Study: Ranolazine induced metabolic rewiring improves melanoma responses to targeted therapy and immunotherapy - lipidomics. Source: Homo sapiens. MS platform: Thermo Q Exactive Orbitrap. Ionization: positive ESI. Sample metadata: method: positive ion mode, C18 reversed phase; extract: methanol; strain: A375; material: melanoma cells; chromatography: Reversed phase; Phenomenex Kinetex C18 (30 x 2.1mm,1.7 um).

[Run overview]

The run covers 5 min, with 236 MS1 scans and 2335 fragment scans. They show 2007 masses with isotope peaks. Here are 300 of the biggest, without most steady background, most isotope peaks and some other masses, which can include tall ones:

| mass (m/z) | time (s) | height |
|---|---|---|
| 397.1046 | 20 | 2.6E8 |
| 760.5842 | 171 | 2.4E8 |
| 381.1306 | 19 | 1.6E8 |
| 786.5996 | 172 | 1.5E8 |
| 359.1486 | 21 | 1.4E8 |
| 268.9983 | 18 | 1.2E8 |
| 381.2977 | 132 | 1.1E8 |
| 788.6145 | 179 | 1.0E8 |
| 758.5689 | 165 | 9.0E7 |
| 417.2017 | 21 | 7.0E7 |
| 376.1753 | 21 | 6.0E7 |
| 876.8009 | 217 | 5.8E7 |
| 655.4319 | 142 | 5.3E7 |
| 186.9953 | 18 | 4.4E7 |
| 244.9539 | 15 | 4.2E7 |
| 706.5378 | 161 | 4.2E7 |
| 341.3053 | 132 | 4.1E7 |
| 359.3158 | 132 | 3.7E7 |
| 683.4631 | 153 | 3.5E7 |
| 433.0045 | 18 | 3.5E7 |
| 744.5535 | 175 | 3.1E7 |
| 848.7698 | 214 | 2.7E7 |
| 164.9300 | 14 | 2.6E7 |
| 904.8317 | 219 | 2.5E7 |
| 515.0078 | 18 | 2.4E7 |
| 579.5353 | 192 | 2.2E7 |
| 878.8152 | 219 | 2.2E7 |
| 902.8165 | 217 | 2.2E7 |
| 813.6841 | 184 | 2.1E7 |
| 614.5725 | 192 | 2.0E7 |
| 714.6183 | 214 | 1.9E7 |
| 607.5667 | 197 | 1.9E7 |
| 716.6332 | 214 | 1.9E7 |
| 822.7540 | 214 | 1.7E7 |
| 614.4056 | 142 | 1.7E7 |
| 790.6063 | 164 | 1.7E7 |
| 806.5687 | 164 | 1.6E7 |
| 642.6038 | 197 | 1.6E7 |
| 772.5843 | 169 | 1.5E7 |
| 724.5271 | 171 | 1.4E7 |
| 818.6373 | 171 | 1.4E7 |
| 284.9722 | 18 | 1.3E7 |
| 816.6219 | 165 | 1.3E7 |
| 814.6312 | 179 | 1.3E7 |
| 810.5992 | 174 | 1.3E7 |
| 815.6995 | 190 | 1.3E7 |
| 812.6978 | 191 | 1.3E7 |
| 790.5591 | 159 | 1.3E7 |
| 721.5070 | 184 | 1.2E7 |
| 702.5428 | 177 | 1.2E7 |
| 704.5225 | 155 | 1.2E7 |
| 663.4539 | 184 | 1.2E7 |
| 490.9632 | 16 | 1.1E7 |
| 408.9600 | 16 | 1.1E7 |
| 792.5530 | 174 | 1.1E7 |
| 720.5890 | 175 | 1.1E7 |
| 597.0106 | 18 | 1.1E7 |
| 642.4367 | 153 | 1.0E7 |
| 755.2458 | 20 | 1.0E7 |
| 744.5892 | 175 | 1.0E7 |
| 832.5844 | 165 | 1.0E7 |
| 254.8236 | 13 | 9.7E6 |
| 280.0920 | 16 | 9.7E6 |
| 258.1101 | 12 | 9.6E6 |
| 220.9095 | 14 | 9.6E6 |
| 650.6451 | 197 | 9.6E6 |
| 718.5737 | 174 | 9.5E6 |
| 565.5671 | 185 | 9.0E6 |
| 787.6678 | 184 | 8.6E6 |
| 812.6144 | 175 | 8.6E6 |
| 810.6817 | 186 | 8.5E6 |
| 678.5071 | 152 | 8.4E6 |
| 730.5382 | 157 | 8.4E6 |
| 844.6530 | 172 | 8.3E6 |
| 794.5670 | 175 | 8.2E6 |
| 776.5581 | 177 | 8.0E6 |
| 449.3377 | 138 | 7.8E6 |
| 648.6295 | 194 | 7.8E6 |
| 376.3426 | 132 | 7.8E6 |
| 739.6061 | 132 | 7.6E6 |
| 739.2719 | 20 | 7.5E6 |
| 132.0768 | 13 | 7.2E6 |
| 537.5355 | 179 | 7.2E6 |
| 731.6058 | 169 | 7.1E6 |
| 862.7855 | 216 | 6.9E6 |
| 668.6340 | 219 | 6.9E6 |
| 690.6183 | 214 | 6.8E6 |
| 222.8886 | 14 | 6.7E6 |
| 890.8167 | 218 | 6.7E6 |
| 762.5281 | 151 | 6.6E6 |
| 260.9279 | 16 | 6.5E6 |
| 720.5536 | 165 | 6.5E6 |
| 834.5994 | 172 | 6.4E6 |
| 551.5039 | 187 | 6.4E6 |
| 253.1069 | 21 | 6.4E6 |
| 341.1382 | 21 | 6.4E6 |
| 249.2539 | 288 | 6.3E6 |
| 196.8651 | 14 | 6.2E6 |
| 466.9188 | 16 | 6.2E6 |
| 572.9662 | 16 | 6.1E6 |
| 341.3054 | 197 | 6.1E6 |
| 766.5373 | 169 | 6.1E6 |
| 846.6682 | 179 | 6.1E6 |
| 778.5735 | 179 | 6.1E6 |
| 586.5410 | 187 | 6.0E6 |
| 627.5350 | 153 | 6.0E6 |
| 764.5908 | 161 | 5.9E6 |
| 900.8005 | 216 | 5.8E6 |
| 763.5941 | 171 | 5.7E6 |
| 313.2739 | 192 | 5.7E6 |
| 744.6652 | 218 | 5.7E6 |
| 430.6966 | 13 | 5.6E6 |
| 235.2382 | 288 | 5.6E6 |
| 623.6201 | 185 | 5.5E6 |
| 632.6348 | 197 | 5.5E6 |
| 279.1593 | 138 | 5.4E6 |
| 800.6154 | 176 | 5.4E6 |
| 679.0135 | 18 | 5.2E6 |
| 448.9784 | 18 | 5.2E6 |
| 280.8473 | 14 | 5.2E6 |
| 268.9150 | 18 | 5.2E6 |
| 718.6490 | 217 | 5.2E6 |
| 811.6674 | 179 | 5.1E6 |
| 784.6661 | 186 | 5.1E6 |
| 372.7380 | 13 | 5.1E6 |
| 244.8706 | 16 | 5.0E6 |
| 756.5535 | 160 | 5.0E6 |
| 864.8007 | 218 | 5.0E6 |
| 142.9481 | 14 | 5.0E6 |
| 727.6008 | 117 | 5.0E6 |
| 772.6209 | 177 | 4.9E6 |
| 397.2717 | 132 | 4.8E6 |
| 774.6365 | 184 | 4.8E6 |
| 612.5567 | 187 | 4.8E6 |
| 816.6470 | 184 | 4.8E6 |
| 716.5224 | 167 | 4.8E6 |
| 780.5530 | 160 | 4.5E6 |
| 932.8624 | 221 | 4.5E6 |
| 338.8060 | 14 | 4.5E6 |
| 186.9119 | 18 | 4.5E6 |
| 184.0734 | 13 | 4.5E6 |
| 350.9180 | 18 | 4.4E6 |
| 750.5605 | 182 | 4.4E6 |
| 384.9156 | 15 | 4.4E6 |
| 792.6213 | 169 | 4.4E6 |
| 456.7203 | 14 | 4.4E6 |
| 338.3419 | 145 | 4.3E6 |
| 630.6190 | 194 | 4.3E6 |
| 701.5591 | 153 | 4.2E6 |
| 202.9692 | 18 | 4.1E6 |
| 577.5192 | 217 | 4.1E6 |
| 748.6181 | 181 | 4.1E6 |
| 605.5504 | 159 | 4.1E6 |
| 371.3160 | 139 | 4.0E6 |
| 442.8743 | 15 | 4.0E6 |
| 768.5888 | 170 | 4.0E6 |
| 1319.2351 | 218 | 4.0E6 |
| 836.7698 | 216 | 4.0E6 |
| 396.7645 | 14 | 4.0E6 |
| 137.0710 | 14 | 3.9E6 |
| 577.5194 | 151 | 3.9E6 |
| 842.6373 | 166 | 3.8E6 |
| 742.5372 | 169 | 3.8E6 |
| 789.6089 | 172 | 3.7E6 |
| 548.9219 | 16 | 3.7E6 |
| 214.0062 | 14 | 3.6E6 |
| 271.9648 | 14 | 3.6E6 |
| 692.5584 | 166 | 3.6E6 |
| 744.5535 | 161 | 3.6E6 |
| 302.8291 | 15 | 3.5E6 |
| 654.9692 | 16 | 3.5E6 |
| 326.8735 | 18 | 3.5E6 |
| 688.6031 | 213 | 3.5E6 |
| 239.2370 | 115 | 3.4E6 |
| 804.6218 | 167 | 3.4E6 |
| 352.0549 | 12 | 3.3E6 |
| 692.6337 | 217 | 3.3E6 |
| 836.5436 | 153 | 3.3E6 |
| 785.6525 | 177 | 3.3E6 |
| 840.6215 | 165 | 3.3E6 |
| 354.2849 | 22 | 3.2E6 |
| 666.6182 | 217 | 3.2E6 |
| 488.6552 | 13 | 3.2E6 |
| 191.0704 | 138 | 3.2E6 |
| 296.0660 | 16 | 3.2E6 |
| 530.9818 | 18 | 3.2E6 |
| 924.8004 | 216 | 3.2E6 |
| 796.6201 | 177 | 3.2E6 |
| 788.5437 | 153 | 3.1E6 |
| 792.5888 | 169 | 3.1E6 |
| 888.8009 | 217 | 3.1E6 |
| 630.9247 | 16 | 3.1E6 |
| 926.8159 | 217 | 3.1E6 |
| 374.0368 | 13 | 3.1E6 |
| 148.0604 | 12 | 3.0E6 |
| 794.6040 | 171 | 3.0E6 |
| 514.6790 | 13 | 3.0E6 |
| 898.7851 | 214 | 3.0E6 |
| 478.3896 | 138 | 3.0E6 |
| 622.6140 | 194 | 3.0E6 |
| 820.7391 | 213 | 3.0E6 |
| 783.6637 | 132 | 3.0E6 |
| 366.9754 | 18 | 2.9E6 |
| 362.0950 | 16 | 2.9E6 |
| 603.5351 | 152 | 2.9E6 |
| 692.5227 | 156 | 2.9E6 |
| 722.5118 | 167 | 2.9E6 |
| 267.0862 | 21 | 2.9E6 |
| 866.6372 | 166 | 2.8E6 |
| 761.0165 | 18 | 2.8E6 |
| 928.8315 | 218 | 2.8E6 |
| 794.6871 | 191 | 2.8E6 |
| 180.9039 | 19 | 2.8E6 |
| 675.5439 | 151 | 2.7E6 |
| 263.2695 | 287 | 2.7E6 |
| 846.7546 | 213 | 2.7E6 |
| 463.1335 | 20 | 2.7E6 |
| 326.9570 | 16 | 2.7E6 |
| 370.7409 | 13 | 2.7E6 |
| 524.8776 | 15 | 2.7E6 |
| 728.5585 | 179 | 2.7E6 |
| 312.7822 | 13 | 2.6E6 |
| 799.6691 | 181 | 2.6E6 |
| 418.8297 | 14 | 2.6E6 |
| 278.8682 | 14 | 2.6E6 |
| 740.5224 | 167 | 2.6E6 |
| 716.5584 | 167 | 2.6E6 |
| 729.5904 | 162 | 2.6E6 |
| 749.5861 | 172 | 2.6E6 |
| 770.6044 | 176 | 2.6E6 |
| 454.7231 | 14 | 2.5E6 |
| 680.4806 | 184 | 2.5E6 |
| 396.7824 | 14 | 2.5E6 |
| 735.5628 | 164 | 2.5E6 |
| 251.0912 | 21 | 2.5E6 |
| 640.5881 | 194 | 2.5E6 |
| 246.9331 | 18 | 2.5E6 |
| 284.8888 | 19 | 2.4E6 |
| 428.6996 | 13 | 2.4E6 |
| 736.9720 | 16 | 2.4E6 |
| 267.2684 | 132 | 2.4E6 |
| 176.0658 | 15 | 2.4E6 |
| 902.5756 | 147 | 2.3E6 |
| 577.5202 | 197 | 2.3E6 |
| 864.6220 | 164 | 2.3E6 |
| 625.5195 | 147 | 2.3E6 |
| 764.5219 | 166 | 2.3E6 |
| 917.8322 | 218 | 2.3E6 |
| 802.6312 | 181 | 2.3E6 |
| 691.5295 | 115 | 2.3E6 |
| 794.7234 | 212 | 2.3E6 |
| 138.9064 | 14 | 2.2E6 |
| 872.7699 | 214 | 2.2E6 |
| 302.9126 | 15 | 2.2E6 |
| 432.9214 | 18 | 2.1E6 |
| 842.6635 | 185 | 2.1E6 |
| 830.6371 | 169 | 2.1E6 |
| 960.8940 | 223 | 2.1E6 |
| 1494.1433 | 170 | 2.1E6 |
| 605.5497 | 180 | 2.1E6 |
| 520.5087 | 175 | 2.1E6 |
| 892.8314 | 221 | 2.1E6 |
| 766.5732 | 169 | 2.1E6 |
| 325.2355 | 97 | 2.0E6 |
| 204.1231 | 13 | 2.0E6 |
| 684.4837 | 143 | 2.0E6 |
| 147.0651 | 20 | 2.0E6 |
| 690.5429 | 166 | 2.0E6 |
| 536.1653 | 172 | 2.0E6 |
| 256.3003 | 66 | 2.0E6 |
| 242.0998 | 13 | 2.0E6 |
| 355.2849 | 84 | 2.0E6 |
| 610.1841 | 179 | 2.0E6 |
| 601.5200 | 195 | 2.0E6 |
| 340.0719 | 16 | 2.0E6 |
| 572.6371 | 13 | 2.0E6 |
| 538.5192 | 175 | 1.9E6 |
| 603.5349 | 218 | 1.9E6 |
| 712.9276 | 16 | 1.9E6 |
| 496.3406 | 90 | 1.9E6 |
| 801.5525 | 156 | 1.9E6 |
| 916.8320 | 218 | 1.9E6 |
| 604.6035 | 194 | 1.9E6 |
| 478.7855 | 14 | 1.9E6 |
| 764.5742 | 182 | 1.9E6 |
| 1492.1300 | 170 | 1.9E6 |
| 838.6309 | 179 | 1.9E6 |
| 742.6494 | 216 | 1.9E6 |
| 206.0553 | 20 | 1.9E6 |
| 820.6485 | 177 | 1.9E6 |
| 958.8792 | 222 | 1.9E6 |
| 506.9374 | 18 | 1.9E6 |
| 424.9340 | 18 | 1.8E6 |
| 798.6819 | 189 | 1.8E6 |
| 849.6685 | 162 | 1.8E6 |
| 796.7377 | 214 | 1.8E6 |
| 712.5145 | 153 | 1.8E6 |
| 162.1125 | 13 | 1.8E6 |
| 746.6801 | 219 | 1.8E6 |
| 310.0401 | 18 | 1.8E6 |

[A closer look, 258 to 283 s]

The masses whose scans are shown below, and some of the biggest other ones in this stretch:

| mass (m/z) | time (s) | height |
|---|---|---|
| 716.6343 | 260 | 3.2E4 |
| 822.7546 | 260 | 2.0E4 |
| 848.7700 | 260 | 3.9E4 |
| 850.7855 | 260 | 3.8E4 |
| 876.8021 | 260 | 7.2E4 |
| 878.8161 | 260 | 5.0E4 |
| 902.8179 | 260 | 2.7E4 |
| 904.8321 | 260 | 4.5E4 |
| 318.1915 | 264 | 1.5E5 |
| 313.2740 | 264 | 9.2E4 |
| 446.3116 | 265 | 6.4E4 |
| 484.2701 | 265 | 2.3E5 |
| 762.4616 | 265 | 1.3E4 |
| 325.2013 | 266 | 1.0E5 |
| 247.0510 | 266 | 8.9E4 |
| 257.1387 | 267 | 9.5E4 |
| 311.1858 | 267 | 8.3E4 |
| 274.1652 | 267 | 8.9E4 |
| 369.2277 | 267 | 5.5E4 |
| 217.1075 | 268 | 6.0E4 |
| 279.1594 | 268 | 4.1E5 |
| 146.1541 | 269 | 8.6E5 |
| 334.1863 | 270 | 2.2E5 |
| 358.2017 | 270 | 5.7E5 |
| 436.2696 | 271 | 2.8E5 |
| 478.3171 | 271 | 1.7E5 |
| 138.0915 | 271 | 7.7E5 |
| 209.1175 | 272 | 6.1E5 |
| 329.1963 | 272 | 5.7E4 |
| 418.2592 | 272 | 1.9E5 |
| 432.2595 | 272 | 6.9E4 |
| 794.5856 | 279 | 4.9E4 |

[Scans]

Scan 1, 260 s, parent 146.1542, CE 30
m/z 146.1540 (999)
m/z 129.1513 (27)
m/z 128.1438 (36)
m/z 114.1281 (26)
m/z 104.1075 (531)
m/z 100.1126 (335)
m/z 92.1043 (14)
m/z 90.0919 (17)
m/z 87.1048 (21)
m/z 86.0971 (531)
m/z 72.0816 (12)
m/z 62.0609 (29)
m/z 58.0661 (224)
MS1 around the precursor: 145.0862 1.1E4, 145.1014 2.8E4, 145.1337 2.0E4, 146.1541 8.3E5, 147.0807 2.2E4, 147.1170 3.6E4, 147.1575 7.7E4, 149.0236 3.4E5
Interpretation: C8H20NO+; most likely C8H19NO as [M+H]+. No structure assigned.
Possible structures for C8H19NO [M+H]+ (probability): 31% N-ethyl-N-propylpropan-1-amine oxide, CCC[N+]([O-])(CC)CCC | 6% CCCC[N+](C)([O-])CCC (in silico) | 63% none of these
Fragment ions: 58.0661 C3H8N+ | 62.0609 C2H8NO+ | 86.0971 C5H12N+ | 100.1126 C6H14N+ | 104.1075 C5H14NO+ | 114.1281 C7H16N+ | 128.1438 C8H18N+ | 146.1540 C8H20NO+ (precursor)

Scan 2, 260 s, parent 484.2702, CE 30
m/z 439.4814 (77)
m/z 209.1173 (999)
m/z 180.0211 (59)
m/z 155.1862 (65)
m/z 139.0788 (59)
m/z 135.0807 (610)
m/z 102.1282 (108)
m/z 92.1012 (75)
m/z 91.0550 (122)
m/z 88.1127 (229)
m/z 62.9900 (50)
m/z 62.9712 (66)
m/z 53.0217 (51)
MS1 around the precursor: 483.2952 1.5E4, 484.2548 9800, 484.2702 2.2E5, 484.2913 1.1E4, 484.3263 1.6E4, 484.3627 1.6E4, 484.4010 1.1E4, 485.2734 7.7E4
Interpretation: Ion formula probably C28H38NO6+. Another ion of the same compound would help confirm this.
Fragment ions: 88.1127 C5H14N+ | 91.0550 C7H7+ | 102.1282 C6H16N+ | 135.0807 C9H11O+

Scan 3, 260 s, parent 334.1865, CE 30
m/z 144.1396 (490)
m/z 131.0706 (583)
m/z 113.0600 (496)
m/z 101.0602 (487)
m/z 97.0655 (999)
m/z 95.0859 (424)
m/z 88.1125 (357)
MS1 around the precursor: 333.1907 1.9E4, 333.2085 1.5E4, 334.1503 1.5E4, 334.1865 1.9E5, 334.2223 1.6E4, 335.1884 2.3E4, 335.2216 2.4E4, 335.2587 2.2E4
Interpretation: Ion formula probably C15H28NO7+.
Fragment ions: 95.0859 C7H11+ | 97.0655 C6H9O+ | 101.0602 C5H9O2+ | 113.0600 C6H9O2+ | 131.0706 C6H11O3+

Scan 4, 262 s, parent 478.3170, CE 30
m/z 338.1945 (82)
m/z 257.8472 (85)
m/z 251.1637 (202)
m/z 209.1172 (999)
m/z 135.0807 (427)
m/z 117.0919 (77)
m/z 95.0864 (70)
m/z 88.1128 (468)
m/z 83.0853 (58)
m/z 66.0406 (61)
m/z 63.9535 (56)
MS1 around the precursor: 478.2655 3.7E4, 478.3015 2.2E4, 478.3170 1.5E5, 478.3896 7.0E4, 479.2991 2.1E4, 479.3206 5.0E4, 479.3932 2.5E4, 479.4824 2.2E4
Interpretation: Ion formula probably C27H44NO6+. The call may need more than this one scan. The spectrum may be mixed.

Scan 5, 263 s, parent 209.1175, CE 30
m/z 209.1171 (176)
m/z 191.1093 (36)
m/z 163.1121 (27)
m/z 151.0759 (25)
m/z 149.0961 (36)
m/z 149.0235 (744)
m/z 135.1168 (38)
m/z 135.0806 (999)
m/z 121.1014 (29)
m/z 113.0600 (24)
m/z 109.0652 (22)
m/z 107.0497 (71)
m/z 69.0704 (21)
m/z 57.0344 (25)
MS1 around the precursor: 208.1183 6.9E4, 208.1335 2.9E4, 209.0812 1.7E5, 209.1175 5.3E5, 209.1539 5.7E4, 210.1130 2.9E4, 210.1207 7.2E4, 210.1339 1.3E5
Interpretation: Ion formula C12H17O3+; adduct and structure open.
Fragment ions: 107.0497 C7H7O+ | 135.0806 C9H11O+ | 209.1171 C12H17O3+ (precursor)

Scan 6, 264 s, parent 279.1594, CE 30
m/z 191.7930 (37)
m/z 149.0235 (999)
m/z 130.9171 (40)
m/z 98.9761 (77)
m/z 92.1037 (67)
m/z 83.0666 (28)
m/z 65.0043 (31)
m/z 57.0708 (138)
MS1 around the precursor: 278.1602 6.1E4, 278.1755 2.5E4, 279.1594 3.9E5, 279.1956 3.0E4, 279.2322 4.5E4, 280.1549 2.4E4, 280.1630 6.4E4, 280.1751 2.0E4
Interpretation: [M+H]+ of C16H22O4; best candidate, uncertain: MEHP, CCCCC(CC)COC(=O)c1ccccc1C(=O)O.
Possible structures for C16H22O4 [M+H]+ (probability): 53% MEHP, CCCCC(CC)COC(=O)c1ccccc1C(=O)O | 8% Dibutyl phthalate, CCCCOC(=O)c1ccccc1C(=O)OCCCC | 6% Octyl hydrogen phthalate, CCCCCCCCOC(=O)c1ccccc1C(=O)O | 4% Diisobutyl phthalate, CC(C)COC(=O)c1ccccc1C(=O)OCC(C)C | 29% none of these
Fragment ions: 57.0708 C4H9+ | 149.0235 C8H5O3+

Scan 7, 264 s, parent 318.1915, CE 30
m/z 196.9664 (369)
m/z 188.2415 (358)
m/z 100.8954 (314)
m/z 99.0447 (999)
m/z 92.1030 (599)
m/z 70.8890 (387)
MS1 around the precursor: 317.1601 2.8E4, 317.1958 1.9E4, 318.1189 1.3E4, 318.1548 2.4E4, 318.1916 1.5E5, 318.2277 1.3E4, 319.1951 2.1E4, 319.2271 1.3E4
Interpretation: Ion formula probably C15H28NO6+. A better scan would help confirm this. Some main peaks are unassigned, so the spectrum may be mixed.

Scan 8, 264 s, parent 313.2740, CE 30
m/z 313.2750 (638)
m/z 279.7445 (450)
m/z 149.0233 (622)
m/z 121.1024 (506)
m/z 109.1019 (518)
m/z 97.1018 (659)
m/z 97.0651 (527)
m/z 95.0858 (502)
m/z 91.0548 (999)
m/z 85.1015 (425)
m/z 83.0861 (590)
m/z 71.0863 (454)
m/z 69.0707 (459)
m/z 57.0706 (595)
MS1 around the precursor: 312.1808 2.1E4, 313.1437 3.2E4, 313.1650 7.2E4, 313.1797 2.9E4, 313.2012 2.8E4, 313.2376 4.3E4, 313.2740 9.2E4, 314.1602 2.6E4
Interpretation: Ion formula C19H37O3+; adduct and structure open.
Fragment ions: 57.0706 C4H9+ | 69.0707 C5H9+ | 71.0863 C5H11+ | 83.0861 C6H11+ | 85.1015 C6H13+ | 91.0548 C7H7+ | 95.0858 C7H11+ | 97.0651 C6H9O+ | 97.1018 C7H13+ | 109.1019 C8H13+ | 121.1024 C9H13+ | 313.2750 C19H37O3+ (precursor)

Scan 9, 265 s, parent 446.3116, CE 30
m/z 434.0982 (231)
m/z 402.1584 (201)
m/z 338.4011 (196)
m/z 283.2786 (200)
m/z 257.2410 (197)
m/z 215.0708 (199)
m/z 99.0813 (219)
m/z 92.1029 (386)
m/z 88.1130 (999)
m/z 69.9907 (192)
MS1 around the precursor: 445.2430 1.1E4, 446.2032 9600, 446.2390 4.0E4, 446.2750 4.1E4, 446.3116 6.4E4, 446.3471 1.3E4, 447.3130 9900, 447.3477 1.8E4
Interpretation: Fragments with one fitting formula: 99.0813 C6H11O+, 88.1130 C5H14N+. Formula: undetermined. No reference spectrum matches. The spectrum may be mixed.

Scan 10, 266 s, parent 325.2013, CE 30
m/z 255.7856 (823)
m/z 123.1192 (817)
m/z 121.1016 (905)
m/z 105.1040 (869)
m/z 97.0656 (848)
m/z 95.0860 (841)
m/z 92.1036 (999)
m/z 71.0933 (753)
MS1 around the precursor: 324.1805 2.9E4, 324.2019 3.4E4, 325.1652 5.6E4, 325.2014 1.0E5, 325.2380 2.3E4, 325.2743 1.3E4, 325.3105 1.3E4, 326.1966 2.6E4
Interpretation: Ion formula probably C18H29O5+. A better scan would help confirm this. Some main peaks are unassigned, so the spectrum may be mixed. The spectrum may be mixed.

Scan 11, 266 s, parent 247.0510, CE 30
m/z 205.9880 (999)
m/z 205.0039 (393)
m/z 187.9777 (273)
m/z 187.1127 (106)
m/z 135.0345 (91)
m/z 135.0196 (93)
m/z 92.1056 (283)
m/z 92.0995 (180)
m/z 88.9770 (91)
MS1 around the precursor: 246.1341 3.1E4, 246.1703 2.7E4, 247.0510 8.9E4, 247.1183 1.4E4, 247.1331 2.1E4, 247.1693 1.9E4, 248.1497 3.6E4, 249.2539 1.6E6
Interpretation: Likely inorganic or metal-containing ion. The spectrum may be mixed.

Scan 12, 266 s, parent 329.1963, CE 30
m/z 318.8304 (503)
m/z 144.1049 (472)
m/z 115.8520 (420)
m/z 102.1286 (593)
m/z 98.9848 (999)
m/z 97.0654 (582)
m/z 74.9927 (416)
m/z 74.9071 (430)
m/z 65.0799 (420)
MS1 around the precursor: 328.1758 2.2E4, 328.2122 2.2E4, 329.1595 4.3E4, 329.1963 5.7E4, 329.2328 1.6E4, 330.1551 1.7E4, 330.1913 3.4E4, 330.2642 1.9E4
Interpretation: Ion formula probably C17H29O6+. Another ion of the same compound would help confirm this. Some main peaks are unassigned, so the spectrum may be mixed. The spectrum may be mixed.

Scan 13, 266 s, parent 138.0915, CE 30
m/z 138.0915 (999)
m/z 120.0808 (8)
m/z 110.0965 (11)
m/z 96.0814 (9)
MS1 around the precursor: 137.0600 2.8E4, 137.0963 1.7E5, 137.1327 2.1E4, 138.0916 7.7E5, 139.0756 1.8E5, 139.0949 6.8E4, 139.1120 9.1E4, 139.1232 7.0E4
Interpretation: Ion formula C8H12NO+; adduct and structure open.
Possible structures for C8H11NO [M+H]+ (probability): 18% 1,2,3,4,5,6-hexahydro-7H-cyclopenta[b]pyridin-7-one, O=C1CCC2=C1NCCC2 | 82% none of these
Fragment ions: 96.0814 C6H10N+ | 110.0965 C7H12N+ | 120.0808 C8H10N+ | 138.0915 C8H12NO+ (precursor)

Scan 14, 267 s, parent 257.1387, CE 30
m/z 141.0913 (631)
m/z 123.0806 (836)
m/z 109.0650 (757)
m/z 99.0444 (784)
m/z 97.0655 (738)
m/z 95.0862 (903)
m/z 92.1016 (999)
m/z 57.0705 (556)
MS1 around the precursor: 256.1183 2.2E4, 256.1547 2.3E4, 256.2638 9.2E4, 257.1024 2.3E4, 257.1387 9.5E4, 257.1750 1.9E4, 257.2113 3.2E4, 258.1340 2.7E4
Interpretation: Ion formula probably C13H21O5+. Another ion of the same compound would help confirm this. The spectrum may be mixed.
Fragment ions: 57.0705 C4H9+ | 95.0862 C7H11+ | 97.0655 C6H9O+ | 99.0444 C5H7O2+ | 109.0650 C7H9O+ | 123.0806 C8H11O+ | 141.0913 C8H13O2+

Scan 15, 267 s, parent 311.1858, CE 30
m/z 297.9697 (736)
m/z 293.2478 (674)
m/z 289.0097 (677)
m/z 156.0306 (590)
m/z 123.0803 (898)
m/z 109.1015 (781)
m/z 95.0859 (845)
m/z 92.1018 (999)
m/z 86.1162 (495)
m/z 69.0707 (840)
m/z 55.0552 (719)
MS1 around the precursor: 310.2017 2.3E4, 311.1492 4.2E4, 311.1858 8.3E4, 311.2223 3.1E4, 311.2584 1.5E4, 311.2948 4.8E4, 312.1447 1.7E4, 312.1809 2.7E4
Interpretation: Ion formula probably C17H27O5+. A better scan would help confirm this. Some main peaks are unassigned, so the spectrum may be mixed. The spectrum may be mixed.

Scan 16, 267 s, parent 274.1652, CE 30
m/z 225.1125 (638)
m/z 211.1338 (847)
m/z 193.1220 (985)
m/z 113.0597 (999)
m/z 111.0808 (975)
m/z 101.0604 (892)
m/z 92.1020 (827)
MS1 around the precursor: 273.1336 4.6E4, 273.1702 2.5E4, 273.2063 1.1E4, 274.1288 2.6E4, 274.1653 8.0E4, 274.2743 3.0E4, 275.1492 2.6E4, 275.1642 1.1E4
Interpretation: Ion formula probably C13H24NO5+.
Fragment ions: 101.0604 C5H9O2+ | 111.0808 C7H11O+ | 113.0597 C6H9O2+ | 211.1338 C12H19O3+

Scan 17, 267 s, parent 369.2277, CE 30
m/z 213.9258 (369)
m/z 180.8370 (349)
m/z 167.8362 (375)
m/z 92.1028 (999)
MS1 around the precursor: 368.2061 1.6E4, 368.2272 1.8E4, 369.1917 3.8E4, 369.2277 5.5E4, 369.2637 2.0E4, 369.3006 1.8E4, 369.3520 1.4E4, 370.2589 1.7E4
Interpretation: Ion formula probably C20H33O6+. Another ion of the same compound would help confirm this. Some main peaks are unassigned, so the spectrum may be mixed. The spectrum may be mixed.

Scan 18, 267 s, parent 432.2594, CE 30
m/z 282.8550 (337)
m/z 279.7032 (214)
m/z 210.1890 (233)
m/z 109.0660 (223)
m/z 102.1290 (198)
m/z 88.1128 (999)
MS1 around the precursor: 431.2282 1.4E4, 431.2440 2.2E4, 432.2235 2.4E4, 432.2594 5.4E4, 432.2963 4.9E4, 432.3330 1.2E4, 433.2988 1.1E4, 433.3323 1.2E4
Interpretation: Fragments with one fitting formula: 109.0660 C7H9O+, 102.1290 C6H16N+, 88.1128 C5H14N+. Formula: undetermined. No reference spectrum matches. The spectrum may be mixed.

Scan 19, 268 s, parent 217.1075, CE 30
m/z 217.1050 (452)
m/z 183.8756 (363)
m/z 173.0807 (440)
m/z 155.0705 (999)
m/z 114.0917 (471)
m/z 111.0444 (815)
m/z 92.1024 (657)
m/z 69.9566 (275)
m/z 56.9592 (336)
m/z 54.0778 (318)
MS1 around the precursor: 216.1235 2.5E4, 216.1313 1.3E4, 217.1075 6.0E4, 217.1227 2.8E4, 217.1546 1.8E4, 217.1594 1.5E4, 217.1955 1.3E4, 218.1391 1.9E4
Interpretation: Ion formula probably C10H17O5+. A better scan would help confirm this. The spectrum may be mixed.

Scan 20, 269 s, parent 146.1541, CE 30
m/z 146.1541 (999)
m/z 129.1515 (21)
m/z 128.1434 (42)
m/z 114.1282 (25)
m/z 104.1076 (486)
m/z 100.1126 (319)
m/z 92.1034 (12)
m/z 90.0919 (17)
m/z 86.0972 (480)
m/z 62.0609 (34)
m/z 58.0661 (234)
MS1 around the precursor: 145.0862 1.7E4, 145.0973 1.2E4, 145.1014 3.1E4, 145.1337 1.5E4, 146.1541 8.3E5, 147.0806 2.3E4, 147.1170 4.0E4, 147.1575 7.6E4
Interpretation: C8H20NO+; most likely C8H19NO as [M+H]+. No structure assigned.
Possible structures for C8H19NO [M+H]+ (probability): 31% N-ethyl-N-propylpropan-1-amine oxide, CCC[N+]([O-])(CC)CCC | 6% CCCC[N+](C)([O-])CCC (in silico) | 63% none of these
Fragment ions: 58.0661 C3H8N+ | 62.0609 C2H8NO+ | 86.0972 C5H12N+ | 100.1126 C6H14N+ | 104.1076 C5H14NO+ | 114.1282 C7H16N+ | 128.1434 C8H18N+ | 146.1541 C8H20NO+ (precursor)

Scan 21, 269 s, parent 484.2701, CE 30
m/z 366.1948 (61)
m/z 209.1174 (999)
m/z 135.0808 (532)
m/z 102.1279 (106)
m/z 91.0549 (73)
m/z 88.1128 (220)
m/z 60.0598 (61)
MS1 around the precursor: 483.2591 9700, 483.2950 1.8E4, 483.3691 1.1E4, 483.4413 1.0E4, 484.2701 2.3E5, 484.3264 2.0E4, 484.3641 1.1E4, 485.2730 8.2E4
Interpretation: Ion formula probably C28H38NO6+. Another ion of the same compound would help confirm this.

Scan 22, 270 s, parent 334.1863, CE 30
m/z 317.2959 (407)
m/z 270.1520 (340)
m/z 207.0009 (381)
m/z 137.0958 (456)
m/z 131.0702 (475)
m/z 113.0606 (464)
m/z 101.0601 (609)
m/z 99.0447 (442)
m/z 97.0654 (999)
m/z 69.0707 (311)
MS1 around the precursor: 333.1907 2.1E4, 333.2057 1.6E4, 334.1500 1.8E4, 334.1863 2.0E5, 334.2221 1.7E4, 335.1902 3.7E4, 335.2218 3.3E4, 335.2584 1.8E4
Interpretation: Ion formula probably C15H28NO7+. A better scan would help confirm this.
Fragment ions: 69.0707 C5H9+ | 97.0654 C6H9O+ | 99.0447 C5H7O2+ | 101.0601 C5H9O2+ | 113.0606 C6H9O2+ | 131.0702 C6H11O3+

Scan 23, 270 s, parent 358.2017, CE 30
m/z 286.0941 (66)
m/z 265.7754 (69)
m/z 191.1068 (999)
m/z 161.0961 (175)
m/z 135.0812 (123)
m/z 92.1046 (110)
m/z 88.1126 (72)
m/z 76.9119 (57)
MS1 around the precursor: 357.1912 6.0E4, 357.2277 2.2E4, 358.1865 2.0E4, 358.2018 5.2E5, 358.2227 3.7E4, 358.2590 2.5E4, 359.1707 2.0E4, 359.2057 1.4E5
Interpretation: Ion formula C21H28NO4+; adduct and structure open. A better scan would help confirm this.

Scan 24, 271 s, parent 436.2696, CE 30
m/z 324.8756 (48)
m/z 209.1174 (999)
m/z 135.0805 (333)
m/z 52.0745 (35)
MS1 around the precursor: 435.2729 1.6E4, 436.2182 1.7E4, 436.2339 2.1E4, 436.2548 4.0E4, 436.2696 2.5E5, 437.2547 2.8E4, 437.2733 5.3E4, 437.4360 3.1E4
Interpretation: Ion formula C24H38NO6+; adduct and structure open. A better scan would help confirm this.

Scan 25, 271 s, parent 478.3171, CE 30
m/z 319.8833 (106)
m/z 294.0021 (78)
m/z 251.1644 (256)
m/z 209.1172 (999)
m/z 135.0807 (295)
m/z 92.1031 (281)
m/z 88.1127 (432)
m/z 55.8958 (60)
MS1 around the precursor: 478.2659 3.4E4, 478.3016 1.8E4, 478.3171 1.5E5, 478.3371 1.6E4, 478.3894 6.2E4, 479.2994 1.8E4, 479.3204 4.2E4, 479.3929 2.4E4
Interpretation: Ion formula probably C27H44NO6+. The call may need more than this one scan. The spectrum may be mixed.

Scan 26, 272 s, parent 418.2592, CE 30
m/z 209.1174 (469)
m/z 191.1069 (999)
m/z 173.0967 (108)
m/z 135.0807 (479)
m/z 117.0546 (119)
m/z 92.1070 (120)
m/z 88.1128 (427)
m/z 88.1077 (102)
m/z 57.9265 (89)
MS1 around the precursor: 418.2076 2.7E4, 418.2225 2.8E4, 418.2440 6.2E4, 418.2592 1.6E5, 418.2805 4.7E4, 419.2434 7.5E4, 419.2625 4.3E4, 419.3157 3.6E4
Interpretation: Ion formula C24H36NO5+; adduct and structure open.
Fragment ions: 117.0546 C5H9O3+ | 135.0807 C9H11O+ | 173.0967 C12H13O+ | 191.1069 C12H15O2+

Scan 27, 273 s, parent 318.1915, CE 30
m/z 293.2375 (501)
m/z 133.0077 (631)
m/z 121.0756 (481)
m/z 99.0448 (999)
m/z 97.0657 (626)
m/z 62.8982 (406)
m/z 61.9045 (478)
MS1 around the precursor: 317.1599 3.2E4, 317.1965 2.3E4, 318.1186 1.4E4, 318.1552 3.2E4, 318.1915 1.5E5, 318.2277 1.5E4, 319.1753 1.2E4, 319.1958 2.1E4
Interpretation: Ion formula probably C15H28NO6+. A better scan would help confirm this. Some main peaks are unassigned, so the spectrum may be mixed.

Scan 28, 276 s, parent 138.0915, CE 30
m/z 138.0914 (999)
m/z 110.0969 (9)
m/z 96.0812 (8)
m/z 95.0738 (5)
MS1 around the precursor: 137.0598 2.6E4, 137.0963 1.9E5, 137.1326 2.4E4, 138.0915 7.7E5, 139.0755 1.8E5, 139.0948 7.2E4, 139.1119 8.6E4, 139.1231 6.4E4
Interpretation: Ion formula C8H12NO+; adduct and structure open.
Possible structures for C8H12NO [M]+ (probability): 7% Cc1cc[n+](C)c(C)c1O (in silico) | 5% Cc1ccc(C=[N+](C)C)o1 (in silico) | 5% 1,2,6-trimethylpyridin-1-ium-3-ol, Cc1ccc(O)c(C)[n+]1C | 83% none of these
Fragment ions: 96.0812 C6H10N+ | 110.0969 C7H12N+ | 138.0914 C8H12NO+ (precursor)

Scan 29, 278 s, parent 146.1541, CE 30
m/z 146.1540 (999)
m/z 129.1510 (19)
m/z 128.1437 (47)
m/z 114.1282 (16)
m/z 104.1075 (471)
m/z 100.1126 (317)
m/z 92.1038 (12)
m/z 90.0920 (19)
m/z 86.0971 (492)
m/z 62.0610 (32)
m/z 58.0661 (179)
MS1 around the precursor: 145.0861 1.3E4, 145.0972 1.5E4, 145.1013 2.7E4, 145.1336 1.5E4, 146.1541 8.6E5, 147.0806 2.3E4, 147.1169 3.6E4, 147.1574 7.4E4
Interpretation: C8H20NO+; most likely C8H19NO as [M+H]+. No structure assigned.
Possible structures for C8H19NO [M+H]+ (probability): 31% N-ethyl-N-propylpropan-1-amine oxide, CCC[N+]([O-])(CC)CCC | 6% CCCC[N+](C)([O-])CCC (in silico) | 63% none of these
Fragment ions: 58.0661 C3H8N+ | 62.0610 C2H8NO+ | 86.0971 C5H12N+ | 100.1126 C6H14N+ | 104.1075 C5H14NO+ | 128.1437 C8H18N+ | 146.1540 C8H20NO+ (precursor)

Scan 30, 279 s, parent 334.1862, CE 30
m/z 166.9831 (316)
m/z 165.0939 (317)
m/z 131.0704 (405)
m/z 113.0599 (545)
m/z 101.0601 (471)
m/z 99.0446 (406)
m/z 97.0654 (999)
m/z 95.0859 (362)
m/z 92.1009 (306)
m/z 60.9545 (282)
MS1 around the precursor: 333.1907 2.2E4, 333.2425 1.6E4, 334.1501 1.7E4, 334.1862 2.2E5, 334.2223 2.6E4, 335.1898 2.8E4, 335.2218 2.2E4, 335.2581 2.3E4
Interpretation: C15H28NO7+; most likely C15H24O7 as [M+NH4]+. No structure assigned. A better scan would help confirm this.
Fragment ions: 95.0859 C7H11+ | 97.0654 C6H9O+ | 99.0446 C5H7O2+ | 101.0601 C5H9O2+ | 113.0599 C6H9O2+ | 131.0704 C6H11O3+

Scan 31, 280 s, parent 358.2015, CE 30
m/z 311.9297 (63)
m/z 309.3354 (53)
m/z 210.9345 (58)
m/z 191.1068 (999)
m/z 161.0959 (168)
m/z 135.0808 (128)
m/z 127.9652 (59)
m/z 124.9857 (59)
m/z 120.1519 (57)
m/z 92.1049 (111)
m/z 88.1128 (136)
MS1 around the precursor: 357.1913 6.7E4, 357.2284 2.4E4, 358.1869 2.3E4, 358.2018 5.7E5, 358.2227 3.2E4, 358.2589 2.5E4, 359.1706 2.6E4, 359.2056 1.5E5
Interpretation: Ion formula C21H28NO4+; adduct and structure open. A better scan would help confirm this.

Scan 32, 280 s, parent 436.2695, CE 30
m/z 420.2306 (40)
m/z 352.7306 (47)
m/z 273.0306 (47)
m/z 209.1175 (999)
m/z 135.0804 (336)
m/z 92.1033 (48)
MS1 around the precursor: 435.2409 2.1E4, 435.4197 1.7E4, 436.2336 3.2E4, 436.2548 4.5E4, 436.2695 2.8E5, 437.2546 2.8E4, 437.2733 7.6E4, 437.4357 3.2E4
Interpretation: Ion formula probably C24H38NO6+. Another ion of the same compound would help confirm this.

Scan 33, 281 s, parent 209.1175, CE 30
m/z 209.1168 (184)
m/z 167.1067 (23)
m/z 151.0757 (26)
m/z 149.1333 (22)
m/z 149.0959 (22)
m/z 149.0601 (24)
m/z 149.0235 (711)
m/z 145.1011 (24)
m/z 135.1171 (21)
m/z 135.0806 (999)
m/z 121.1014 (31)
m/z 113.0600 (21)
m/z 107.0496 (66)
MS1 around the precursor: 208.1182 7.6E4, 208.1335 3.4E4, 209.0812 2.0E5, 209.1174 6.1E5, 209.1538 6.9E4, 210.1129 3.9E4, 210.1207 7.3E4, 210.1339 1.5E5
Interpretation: Ion formula C12H17O3+; adduct and structure open. Possibly formed in the source.
Fragment ions: 107.0496 C7H7O+ | 135.0806 C9H11O+ | 209.1168 C12H17O3+ (precursor)

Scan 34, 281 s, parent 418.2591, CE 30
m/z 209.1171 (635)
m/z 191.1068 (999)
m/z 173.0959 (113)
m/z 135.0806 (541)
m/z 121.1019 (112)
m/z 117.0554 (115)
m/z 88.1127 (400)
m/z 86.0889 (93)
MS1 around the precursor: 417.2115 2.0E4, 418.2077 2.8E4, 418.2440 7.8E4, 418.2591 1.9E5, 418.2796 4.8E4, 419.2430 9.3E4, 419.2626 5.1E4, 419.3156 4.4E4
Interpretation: Ion formula probably C24H36NO5+. A better scan would help confirm this. The spectrum may be mixed.

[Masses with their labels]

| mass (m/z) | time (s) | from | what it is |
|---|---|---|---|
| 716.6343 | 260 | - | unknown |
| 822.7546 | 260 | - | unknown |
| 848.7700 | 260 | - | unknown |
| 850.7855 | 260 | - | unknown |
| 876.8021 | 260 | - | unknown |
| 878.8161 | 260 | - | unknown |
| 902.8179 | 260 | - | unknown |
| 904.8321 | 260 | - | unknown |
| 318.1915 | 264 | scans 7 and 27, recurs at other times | tentatively C15H28NO6+ (the spectrum may be mixed) (perhaps background, or a peak's tail) |
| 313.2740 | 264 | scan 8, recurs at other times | C19H37O3+ (perhaps background, or a peak's tail) |
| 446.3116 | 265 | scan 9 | unknown |
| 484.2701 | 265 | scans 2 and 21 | tentatively C28H38NO6+ |
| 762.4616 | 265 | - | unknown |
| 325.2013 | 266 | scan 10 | tentatively C18H29O5+ (the spectrum may be mixed) |
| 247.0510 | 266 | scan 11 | probably an inorganic or metal-containing ion |
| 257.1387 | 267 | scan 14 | tentatively C13H21O5+ (the spectrum may be mixed) |
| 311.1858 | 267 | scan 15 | tentatively C17H27O5+ (the spectrum may be mixed) |
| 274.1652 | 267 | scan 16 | tentatively C13H24NO5+ |
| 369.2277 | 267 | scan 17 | tentatively C20H33O6+ (the spectrum may be mixed) |
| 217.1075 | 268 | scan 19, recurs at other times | tentatively C10H17O5+ (the spectrum may be mixed) (perhaps background, or a peak's tail) |
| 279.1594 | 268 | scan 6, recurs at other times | tentatively MEHP, C16H22O4 [M+H]+, usually a lab contaminant (perhaps background, or a peak's tail) |
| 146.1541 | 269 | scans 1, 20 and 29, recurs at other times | probably C8H19NO [M+H]+ (perhaps background, or a peak's tail) |
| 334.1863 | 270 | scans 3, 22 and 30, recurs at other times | probably C15H24O7 [M+NH4]+ (perhaps background, or a peak's tail) |
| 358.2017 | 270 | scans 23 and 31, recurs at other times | probably C21H28NO4+ (perhaps background, or a peak's tail) |
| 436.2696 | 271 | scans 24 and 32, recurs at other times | probably C24H38NO6+ (perhaps background, or a peak's tail) |
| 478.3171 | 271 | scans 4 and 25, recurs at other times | tentatively C27H44NO6+ (the spectrum may be mixed) (perhaps background, or a peak's tail) |
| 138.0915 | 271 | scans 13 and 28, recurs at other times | C8H12NO+ (perhaps background, or a peak's tail) |
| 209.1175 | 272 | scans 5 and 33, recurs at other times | C12H17O3+ (perhaps background, or a peak's tail) |
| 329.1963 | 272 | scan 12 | tentatively C17H29O6+ (the spectrum may be mixed) |
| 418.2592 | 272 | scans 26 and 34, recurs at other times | C24H36NO5+ (perhaps background, or a peak's tail) |
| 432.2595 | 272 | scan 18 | unknown |
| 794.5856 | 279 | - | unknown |